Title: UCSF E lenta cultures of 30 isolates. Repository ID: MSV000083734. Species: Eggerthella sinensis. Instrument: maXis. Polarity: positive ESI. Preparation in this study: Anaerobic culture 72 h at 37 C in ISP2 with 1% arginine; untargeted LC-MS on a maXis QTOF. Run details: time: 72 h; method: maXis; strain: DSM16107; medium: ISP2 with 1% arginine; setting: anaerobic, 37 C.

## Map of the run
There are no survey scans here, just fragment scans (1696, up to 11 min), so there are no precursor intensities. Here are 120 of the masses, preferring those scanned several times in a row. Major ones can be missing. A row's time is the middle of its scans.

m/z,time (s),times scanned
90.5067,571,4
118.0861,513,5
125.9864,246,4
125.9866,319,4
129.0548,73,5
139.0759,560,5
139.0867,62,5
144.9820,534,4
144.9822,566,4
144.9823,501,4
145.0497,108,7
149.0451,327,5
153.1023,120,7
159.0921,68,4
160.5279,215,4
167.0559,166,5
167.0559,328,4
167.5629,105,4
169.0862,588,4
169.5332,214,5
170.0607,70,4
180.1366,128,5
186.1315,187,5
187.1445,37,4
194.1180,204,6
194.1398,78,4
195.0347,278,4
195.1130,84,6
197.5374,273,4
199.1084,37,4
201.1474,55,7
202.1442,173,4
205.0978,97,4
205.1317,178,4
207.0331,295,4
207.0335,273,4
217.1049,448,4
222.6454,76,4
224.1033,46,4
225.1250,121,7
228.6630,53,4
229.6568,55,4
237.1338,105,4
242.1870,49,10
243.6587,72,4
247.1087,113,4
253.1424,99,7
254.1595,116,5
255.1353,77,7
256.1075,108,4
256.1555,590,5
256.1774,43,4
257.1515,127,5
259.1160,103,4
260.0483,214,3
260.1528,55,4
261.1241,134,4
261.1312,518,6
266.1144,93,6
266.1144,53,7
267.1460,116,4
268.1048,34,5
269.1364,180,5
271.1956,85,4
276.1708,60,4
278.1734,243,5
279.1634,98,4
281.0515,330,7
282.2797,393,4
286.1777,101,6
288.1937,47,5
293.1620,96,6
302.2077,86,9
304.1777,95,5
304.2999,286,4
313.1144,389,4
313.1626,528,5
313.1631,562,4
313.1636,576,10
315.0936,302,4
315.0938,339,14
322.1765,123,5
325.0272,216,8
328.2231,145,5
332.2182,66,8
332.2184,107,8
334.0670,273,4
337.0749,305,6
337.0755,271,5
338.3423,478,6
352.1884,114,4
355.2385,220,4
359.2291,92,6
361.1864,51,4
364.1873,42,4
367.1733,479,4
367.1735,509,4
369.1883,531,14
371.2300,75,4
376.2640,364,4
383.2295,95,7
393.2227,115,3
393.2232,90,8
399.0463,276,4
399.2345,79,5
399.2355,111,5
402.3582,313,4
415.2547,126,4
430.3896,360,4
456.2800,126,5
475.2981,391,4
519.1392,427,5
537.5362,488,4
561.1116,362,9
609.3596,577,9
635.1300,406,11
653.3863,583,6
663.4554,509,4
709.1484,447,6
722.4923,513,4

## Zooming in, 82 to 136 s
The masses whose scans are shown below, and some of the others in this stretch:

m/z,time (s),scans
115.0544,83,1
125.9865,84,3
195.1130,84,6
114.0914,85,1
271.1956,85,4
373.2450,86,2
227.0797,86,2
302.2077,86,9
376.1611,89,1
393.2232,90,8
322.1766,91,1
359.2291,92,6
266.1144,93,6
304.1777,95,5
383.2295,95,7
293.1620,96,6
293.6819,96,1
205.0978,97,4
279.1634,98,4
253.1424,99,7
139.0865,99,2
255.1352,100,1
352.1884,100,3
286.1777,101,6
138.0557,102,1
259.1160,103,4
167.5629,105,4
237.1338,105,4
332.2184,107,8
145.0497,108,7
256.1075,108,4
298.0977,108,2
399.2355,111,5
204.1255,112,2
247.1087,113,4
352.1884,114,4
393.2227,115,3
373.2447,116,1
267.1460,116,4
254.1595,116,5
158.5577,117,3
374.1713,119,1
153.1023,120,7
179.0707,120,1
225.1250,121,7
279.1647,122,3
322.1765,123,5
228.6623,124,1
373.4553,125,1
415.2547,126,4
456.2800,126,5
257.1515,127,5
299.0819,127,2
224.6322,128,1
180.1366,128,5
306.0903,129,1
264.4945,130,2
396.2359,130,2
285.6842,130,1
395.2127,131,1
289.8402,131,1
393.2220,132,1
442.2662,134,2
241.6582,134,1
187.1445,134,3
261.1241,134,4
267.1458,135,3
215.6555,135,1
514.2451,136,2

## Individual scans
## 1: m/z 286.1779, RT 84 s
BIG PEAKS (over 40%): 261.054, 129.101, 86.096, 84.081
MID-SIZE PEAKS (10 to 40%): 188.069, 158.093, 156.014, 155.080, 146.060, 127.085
Fragments with one fitting formula: 86.096 C5H12N+, 84.081 C5H10N+.

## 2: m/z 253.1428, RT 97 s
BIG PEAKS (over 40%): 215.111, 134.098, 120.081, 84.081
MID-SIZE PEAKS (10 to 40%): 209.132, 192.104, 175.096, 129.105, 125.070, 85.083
Neutral losses: C6H6 to 175.096. Fragments with one fitting formula: 120.081 C8H10N+, 84.081 C5H10N+.

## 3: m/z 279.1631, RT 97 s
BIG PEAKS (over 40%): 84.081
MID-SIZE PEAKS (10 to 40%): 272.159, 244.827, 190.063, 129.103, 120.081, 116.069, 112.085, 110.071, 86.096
Fragments with one fitting formula: 120.081 C8H10N+, 86.096 C5H12N+, 84.081 C5H10N+.

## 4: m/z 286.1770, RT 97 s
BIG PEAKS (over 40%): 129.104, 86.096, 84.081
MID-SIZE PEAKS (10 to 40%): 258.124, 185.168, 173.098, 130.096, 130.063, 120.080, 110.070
C13H24N3O4+; most likely C13H23N3O4 as [M+H]+. No structure assigned.

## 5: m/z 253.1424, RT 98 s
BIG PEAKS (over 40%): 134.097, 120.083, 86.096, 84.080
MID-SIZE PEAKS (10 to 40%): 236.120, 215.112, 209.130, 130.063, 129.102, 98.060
Fragments with one fitting formula: 134.097 C9H12N+, 86.096 C5H12N+, 84.080 C5H10N+.

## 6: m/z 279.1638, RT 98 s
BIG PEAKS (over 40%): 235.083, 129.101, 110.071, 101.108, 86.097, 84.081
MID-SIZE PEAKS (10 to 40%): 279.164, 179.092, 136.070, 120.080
Fragments with one fitting formula: 120.080 C8H10N+, 110.071 C5H8N3+, 101.108 C5H13N2+, 86.097 C5H12N+, 84.081 C5H10N+.

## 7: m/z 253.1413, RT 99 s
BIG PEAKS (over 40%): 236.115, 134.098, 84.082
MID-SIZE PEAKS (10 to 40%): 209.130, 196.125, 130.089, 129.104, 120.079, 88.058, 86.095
Neutral losses: NH3 to 236.115. Fragments with one fitting formula: 84.082 C5H10N+.

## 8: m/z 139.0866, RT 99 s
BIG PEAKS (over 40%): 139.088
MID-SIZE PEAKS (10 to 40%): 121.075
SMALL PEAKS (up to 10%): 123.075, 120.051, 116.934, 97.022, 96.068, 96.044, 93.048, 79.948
C7H11N2O+; most likely C7H10N2O as [M+H]+. No structure assigned.

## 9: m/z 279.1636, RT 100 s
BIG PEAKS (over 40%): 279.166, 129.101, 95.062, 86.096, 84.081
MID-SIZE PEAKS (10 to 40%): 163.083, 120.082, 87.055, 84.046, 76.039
Fragments with one fitting formula: 95.062 C5H7N2+, 84.081 C5H10N+, 76.039 C2H6NO2+.

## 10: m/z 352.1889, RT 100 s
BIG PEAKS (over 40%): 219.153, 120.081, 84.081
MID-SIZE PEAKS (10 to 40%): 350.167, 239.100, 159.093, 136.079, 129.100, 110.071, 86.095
Ion formula probably C17H26N3O5+. A better scan would help confirm this.

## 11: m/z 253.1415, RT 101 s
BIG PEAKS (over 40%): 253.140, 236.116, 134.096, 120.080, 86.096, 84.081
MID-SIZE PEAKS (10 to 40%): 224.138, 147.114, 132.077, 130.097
Neutral losses: NH3 to 236.116. Candidate ion formulas, none certain: C10H17N6O2+, score 0.59. Assuming C10H17N6O2+: fragments: 236.116 C10H14N5O2+, 132.077 C4H10N3O2+, 130.097 C5H12N3O+, 86.096 C5H12N+, 84.081 C5H10N+.

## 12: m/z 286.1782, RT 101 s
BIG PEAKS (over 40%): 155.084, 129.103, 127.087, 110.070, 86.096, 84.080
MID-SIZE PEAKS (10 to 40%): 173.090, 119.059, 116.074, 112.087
Ion formula probably C13H24N3O4+. A better scan would help confirm this.

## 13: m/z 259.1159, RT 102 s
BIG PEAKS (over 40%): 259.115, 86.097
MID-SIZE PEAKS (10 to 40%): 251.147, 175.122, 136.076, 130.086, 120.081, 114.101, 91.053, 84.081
Fragments with one fitting formula: 120.081 C8H10N+, 86.097 C5H12N+, 84.081 C5H10N+.

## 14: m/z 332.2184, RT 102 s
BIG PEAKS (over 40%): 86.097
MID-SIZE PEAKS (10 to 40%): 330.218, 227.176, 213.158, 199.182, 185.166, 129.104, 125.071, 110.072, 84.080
Ion formula probably C15H30N3O5+.
Fragment ions:
  m/z 86.097 C5H12N+
  m/z 110.072 C5H8N3+
  m/z 125.071 C6H9N2O+
  m/z 185.166 C10H21N2O+
  m/z 199.182 C11H23N2O+
  m/z 227.176 C12H23N2O2+
Candidates for C15H29N3O5 [M+H]+, with the chance of each:
  Ile-Leu-Ser, CCC(C)C(N)C(=O)NC(CC(C)C)C(=O)NC(CO)C(=O)O (0.14)
  Ile-Ile-Ser, CCC(C)C(N)C(=O)NC(C(=O)NC(CO)C(=O)O)C(C)CC (0.09)
  Leu-Leu-Ser, CC(C)CC(N)C(=O)NC(CC(C)C)C(=O)NC(CO)C(=O)O (0.09)
  Ile-Val-Thr, CCC(C)C(N)C(=O)NC(C(=O)NC(C(=O)O)C(C)O)C(C)C (0.08)
  Leu-Ile-Ser, CCC(C)C(NC(=O)C(N)CC(C)C)C(=O)NC(CO)C(=O)O (0.06)
  none of these (0.54)

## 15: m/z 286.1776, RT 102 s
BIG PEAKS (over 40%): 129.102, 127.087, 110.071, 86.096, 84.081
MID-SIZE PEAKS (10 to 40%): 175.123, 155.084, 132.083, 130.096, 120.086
C13H24N3O4+; most likely C13H23N3O4 as [M+H]+. No structure assigned. A better scan would help confirm this.
Fragment ions:
  m/z 84.081 C5H10N+
  m/z 86.096 C5H12N+
  m/z 110.071 C5H8N3+
  m/z 127.087 C6H11N2O+
  m/z 129.102 C6H13N2O+
  m/z 175.123 C11H15N2+

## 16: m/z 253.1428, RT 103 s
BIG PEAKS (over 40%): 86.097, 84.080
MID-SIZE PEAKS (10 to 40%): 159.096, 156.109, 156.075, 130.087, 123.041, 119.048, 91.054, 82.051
Fragments with one fitting formula: 130.087 C6H12NO2+, 91.054 C7H7+, 86.097 C5H12N+, 84.080 C5H10N+.

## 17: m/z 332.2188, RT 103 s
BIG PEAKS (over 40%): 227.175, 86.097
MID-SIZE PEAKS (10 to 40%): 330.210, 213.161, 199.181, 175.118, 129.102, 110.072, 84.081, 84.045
Ion formula probably C15H30N3O5+.
Fragment ions:
  m/z 84.045 C4H6NO+
  m/z 84.081 C5H10N+
  m/z 86.097 C5H12N+
  m/z 110.072 C5H8N3+
  m/z 129.102 C6H13N2O+
  m/z 199.181 C11H23N2O+
  m/z 213.161 C11H21N2O2+
  m/z 227.175 C12H23N2O2+
Candidates for C15H29N3O5 [M+H]+, with the chance of each:
  Ile-Leu-Ser, CCC(C)C(N)C(=O)NC(CC(C)C)C(=O)NC(CO)C(=O)O (0.14)
  Leu-Leu-Ser, CC(C)CC(N)C(=O)NC(CC(C)C)C(=O)NC(CO)C(=O)O (0.12)
  Marimastat, CNC(=O)C(NC(=O)C(CC(C)C)C(O)C(=O)NO)C(C)(C)C (0.12)
  Ile-Ile-Ser, CCC(C)C(N)C(=O)NC(C(=O)NC(CO)C(=O)O)C(C)CC (0.08)
  Leu-Ile-Ser, CCC(C)C(NC(=O)C(N)CC(C)C)C(=O)NC(CO)C(=O)O (0.04)
  none of these (0.50)

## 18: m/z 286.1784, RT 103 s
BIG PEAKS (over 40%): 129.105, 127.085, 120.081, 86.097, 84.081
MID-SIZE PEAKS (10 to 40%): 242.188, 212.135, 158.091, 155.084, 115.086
Ion formula probably C13H24N3O4+. A better scan would help confirm this.

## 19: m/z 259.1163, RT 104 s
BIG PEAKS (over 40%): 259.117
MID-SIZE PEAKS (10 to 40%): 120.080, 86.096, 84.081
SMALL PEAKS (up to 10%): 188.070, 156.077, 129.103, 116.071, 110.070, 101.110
Fragments with one fitting formula: 129.103 C6H13N2O+, 120.080 C8H10N+, 116.071 C5H10NO2+, 86.096 C5H12N+, 84.081 C5H10N+.

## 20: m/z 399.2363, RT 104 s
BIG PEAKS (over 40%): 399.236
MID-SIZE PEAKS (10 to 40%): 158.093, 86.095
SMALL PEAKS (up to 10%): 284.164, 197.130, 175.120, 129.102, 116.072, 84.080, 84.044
Ion formula probably C17H31N6O5+.
Fragment ions:
  m/z 84.044 C4H6NO+
  m/z 84.080 C5H10N+
  m/z 116.072 C5H10NO2+
  m/z 129.102 C6H13N2O+
  m/z 158.093 C6H12N3O2+
  m/z 175.120 C6H15N4O2+
  m/z 197.130 C10H17N2O2+

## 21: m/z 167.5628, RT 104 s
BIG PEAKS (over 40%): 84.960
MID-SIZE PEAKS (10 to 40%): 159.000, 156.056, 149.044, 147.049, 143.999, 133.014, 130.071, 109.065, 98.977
Not annotated.

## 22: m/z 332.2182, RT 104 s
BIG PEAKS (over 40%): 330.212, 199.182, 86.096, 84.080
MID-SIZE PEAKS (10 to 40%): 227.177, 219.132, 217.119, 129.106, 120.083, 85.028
Ion formula probably C15H30N3O5+.
Fragment ions:
  m/z 84.080 C5H10N+
  m/z 85.028 C4H5O2+
  m/z 86.096 C5H12N+
  m/z 199.182 C11H23N2O+
  m/z 217.119 C9H17N2O4+
Candidates for C15H29N3O5 [M+H]+, with the chance of each:
  Ile-Ile-Ser, CCC(C)C(N)C(=O)NC(C(=O)NC(CO)C(=O)O)C(C)CC (0.14)
  Ile-Leu-Ser, CCC(C)C(N)C(=O)NC(CC(C)C)C(=O)NC(CO)C(=O)O (0.07)
  Leu-Ile-Ser, CCC(C)C(NC(=O)C(N)CC(C)C)C(=O)NC(CO)C(=O)O (0.06)
  Leu-Leu-Ser, CC(C)CC(N)C(=O)NC(CC(C)C)C(=O)NC(CO)C(=O)O (0.06)
  Ile-Ser-Ile, CCC(C)C(N)C(=O)NC(CO)C(=O)NC(C(=O)O)C(C)CC (0.03)
  none of these (0.64)

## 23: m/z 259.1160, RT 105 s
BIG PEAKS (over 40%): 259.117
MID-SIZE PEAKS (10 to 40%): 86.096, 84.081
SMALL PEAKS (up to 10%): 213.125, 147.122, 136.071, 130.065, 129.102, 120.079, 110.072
Fragments with one fitting formula: 130.065 C9H8N+, 86.096 C5H12N+, 84.081 C5H10N+.

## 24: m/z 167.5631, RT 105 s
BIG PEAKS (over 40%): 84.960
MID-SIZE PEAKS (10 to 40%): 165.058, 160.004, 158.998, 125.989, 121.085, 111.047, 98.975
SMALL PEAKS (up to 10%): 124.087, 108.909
Unknown.

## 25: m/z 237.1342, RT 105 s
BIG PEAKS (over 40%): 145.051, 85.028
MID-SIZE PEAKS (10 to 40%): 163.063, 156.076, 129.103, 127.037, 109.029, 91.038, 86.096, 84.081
Fragments with one fitting formula: 129.103 C6H13N2O+, 91.038 C3H7O3+, 86.096 C5H12N+, 84.081 C5H10N+.

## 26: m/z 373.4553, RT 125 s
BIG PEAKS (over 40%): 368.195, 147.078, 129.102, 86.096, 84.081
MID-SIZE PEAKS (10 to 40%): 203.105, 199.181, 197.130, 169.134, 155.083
Fragments with one fitting formula: 86.096 C5H12N+, 84.081 C5H10N+.

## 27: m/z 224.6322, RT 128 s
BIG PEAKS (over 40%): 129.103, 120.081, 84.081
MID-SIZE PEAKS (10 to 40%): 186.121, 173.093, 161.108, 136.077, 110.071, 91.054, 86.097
Unknown.

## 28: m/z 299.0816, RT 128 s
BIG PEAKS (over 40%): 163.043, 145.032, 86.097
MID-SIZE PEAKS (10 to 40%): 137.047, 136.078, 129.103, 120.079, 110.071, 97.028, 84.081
[M+H]+ of C11H14N4O4S, probably 5'-Methylthioinosine, CSCC1OC(n2cnc3c(=O)[nH]cnc32)C(O)C1O.
Fragment ions:
  m/z 84.081 C5H10N+
  m/z 86.097 C5H12N+
  m/z 97.028 C5H5O2+
  m/z 110.071 C5H8N3+
  m/z 137.047 C5H5N4O+
  m/z 145.032 C6H9O2S+
  m/z 163.043 C6H11O3S+
Candidates for C11H14N4O4S [M+H]+, with the chance of each:
  5'-Methylthioinosine, CSCC1OC(n2cnc3c(=O)[nH]cnc32)C(O)C1O (0.74)
  none of these (0.26)

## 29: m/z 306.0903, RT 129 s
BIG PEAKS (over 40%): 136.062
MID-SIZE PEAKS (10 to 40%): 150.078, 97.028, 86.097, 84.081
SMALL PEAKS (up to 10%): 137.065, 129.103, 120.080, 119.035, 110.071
Fragments with one fitting formula: 120.080 C8H10N+, 86.097 C5H12N+, 84.081 C5H10N+.

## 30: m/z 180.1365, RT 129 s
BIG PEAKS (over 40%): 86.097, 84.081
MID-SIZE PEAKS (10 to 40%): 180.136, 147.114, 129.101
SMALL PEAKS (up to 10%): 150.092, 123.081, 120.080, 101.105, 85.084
Fragments with one fitting formula: 120.080 C8H10N+, 86.097 C5H12N+, 84.081 C5H10N+.

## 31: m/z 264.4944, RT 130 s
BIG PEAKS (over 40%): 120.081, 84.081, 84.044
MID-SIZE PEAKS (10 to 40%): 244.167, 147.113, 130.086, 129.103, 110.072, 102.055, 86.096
Not annotated.

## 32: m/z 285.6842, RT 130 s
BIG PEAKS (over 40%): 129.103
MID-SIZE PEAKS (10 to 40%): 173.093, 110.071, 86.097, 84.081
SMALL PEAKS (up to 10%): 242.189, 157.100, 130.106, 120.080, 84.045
Fragments with one fitting formula: 84.081 C5H10N+, 84.045 C4H6NO+.

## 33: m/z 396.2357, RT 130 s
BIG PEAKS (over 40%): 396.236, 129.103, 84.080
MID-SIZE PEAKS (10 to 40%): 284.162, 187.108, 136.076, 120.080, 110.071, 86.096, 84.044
Fragments with one fitting formula: 129.103 C6H13N2O+, 120.080 C8H10N+, 86.096 C5H12N+, 84.080 C5H10N+, 84.044 C4H6NO+.

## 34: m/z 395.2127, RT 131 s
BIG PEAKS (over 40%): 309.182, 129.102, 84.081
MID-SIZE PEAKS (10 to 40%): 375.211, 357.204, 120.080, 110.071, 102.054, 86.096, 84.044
Fragments with one fitting formula: 102.054 C4H8NO2+, 86.096 C5H12N+, 84.081 C5H10N+, 84.044 C4H6NO+.

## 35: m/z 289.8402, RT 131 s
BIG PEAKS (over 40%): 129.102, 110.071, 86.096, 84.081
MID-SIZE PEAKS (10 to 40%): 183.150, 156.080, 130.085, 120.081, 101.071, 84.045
Fragments with one fitting formula: 86.096 C5H12N+, 84.081 C5H10N+, 84.045 C4H6NO+.

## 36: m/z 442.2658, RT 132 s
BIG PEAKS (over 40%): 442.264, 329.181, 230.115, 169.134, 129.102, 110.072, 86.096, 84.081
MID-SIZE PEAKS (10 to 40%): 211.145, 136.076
C20H36N5O6+; most likely C20H35N5O6 as [M+H]+. No structure assigned.
Fragment ions:
  m/z 84.081 C5H10N+
  m/z 86.096 C5H12N+
  m/z 110.072 C5H8N3+
  m/z 129.102 C6H13N2O+
  m/z 136.076 C8H10NO+
  m/z 169.134 C9H17N2O+
  m/z 211.145 C11H19N2O2+
  m/z 230.115 C9H16N3O4+
  m/z 329.181 C14H25N4O5+
  m/z 442.264 precursor

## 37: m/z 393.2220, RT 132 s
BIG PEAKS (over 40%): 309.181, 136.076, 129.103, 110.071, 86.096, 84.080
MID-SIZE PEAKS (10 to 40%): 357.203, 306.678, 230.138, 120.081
Fragments with one fitting formula: 136.076 C8H10NO+, 129.103 C6H13N2O+, 120.081 C8H10N+, 110.071 C5H8N3+, 86.096 C5H12N+, 84.080 C5H10N+.

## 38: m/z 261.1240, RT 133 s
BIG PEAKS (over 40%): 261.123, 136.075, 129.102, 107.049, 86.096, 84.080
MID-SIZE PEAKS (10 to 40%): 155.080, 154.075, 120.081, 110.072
Tentatively cyclo(tyrosyl-prolyl), O=C1NC(Cc2ccc(O)cc2)C(=O)N2CCCC12 or a related isomer (C14H16N2O3, [M+H]+).
Fragment ions:
  m/z 84.080 C5H10N+
  m/z 86.096 C5H12N+
  m/z 107.049 C7H7O+
  m/z 120.081 C8H10N+
  m/z 129.102 C6H13N2O+
  m/z 136.075 C8H10NO+
  m/z 154.075 C7H10N2O2+•
  m/z 261.123 precursor

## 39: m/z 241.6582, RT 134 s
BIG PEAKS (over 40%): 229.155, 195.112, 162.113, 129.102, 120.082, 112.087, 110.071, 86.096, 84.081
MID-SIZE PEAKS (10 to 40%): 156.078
No annotation.

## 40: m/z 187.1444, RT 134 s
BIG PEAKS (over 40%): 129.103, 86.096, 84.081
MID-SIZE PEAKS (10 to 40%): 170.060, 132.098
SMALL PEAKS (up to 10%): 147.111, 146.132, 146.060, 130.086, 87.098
C9H19N2O2+; most likely C9H18N2O2 as [M+H]+. No structure assigned. A better scan would help confirm this.
Fragment ions:
  m/z 84.081 C5H10N+
  m/z 86.096 C5H12N+
  m/z 129.103 C6H13N2O+ loss of C3H6O
  m/z 130.086 C6H12NO2+ loss of C3H7N

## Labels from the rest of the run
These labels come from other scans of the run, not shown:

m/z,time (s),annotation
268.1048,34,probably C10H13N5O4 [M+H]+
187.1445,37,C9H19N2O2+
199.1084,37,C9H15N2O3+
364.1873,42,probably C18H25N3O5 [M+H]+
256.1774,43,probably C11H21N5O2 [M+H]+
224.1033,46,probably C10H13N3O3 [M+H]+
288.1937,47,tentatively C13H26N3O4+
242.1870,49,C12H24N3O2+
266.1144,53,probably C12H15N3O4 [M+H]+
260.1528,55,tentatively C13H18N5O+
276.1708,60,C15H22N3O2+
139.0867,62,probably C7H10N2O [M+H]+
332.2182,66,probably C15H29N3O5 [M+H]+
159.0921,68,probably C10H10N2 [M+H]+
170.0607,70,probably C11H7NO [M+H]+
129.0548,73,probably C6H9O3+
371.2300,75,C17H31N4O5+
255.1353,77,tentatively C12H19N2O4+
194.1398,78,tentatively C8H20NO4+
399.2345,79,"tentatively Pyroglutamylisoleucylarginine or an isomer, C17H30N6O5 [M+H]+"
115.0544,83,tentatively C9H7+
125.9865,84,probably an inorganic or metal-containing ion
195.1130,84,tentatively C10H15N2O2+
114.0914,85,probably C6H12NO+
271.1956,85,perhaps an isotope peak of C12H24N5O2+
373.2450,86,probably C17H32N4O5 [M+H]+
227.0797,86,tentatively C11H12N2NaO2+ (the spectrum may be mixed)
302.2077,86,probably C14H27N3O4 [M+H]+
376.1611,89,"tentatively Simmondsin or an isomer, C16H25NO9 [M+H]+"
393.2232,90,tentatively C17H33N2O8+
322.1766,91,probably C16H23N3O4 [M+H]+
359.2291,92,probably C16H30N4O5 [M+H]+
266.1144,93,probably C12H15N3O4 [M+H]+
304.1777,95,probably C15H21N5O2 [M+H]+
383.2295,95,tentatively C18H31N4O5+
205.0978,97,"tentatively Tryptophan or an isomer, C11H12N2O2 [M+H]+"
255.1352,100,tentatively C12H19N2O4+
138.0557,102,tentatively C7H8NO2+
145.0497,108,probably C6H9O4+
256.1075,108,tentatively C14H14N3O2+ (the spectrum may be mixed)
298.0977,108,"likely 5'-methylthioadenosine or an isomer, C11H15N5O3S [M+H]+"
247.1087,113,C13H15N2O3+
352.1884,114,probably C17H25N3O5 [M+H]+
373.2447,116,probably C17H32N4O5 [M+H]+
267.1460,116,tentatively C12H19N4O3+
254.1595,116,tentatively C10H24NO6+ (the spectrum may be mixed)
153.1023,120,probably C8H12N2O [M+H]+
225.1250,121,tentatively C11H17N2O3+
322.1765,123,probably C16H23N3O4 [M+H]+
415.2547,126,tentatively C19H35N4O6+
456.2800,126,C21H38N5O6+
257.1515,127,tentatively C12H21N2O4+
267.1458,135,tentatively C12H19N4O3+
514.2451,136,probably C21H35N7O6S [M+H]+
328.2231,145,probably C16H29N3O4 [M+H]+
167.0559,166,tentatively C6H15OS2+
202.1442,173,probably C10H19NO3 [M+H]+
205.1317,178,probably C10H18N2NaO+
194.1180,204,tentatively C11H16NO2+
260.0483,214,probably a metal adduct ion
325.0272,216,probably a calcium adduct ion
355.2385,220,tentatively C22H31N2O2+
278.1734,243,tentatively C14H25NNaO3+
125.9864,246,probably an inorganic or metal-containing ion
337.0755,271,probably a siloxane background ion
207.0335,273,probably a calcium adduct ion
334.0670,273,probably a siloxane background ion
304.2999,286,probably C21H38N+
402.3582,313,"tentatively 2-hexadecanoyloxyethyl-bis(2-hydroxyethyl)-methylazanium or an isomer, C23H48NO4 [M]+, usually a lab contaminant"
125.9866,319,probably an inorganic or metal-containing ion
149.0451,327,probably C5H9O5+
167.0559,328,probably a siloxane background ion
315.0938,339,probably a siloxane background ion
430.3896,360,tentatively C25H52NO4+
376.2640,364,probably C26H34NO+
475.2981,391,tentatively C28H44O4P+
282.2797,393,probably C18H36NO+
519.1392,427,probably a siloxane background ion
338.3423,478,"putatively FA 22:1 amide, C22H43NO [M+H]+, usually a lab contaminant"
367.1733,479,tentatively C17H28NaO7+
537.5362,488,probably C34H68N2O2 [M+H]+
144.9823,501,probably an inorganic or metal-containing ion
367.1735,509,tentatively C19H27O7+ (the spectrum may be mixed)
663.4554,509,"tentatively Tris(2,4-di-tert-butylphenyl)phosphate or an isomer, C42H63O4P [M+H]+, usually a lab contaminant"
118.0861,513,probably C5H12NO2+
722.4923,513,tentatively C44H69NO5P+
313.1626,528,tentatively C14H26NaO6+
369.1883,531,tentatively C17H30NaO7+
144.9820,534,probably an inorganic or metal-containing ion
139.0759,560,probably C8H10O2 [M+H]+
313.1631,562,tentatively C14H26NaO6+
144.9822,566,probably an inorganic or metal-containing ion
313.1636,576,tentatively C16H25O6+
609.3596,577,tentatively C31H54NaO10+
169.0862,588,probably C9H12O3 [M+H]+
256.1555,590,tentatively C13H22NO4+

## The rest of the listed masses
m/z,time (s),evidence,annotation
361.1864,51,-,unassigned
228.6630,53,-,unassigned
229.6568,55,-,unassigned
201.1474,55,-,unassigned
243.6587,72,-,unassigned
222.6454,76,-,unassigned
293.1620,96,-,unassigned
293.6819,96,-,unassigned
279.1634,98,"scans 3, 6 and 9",unassigned
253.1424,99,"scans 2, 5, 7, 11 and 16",unassigned
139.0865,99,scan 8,probably C7H10N2O [M+H]+
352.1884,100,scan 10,tentatively C17H26N3O5+
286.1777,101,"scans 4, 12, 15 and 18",probably C13H23N3O4 [M+H]+
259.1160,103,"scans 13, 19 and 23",unassigned
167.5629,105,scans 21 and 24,unassigned
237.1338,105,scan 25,unassigned
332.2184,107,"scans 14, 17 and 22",tentatively C15H30N3O5+
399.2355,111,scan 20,tentatively C17H31N6O5+
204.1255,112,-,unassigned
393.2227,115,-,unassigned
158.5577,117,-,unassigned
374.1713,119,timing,probably [M+Na]+ of the molecule that gives 352.1884 (C17H25N3O5)
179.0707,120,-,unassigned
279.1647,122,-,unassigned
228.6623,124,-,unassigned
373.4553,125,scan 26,unassigned
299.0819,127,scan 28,"likely 5'-Methylthioinosine, C11H14N4O4S [M+H]+"
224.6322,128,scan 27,unassigned
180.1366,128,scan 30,unassigned
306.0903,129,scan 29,unassigned
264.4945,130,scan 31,unassigned
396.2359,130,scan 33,unassigned
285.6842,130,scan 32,unassigned
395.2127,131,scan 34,unassigned
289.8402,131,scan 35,unassigned
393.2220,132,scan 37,unassigned
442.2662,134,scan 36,probably C20H35N5O6 [M+H]+
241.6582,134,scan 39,unassigned
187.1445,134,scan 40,probably C9H18N2O2 [M+H]+
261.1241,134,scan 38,"tentatively cyclo(tyrosyl-prolyl) or an isomer, C14H16N2O3 [M+H]+"
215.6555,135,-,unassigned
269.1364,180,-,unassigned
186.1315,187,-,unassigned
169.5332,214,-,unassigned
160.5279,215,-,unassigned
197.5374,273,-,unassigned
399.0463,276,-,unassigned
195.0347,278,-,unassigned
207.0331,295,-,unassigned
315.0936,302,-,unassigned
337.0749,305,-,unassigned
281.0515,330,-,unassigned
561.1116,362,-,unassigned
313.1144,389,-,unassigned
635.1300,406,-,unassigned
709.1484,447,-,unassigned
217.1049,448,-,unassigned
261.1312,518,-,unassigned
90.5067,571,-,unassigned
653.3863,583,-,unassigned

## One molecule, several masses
- At 114 s, 2 masses probably come from one molecule, C17H25N3O5: 352.1884 [M+H]+ and 374.1713 [M+Na]+.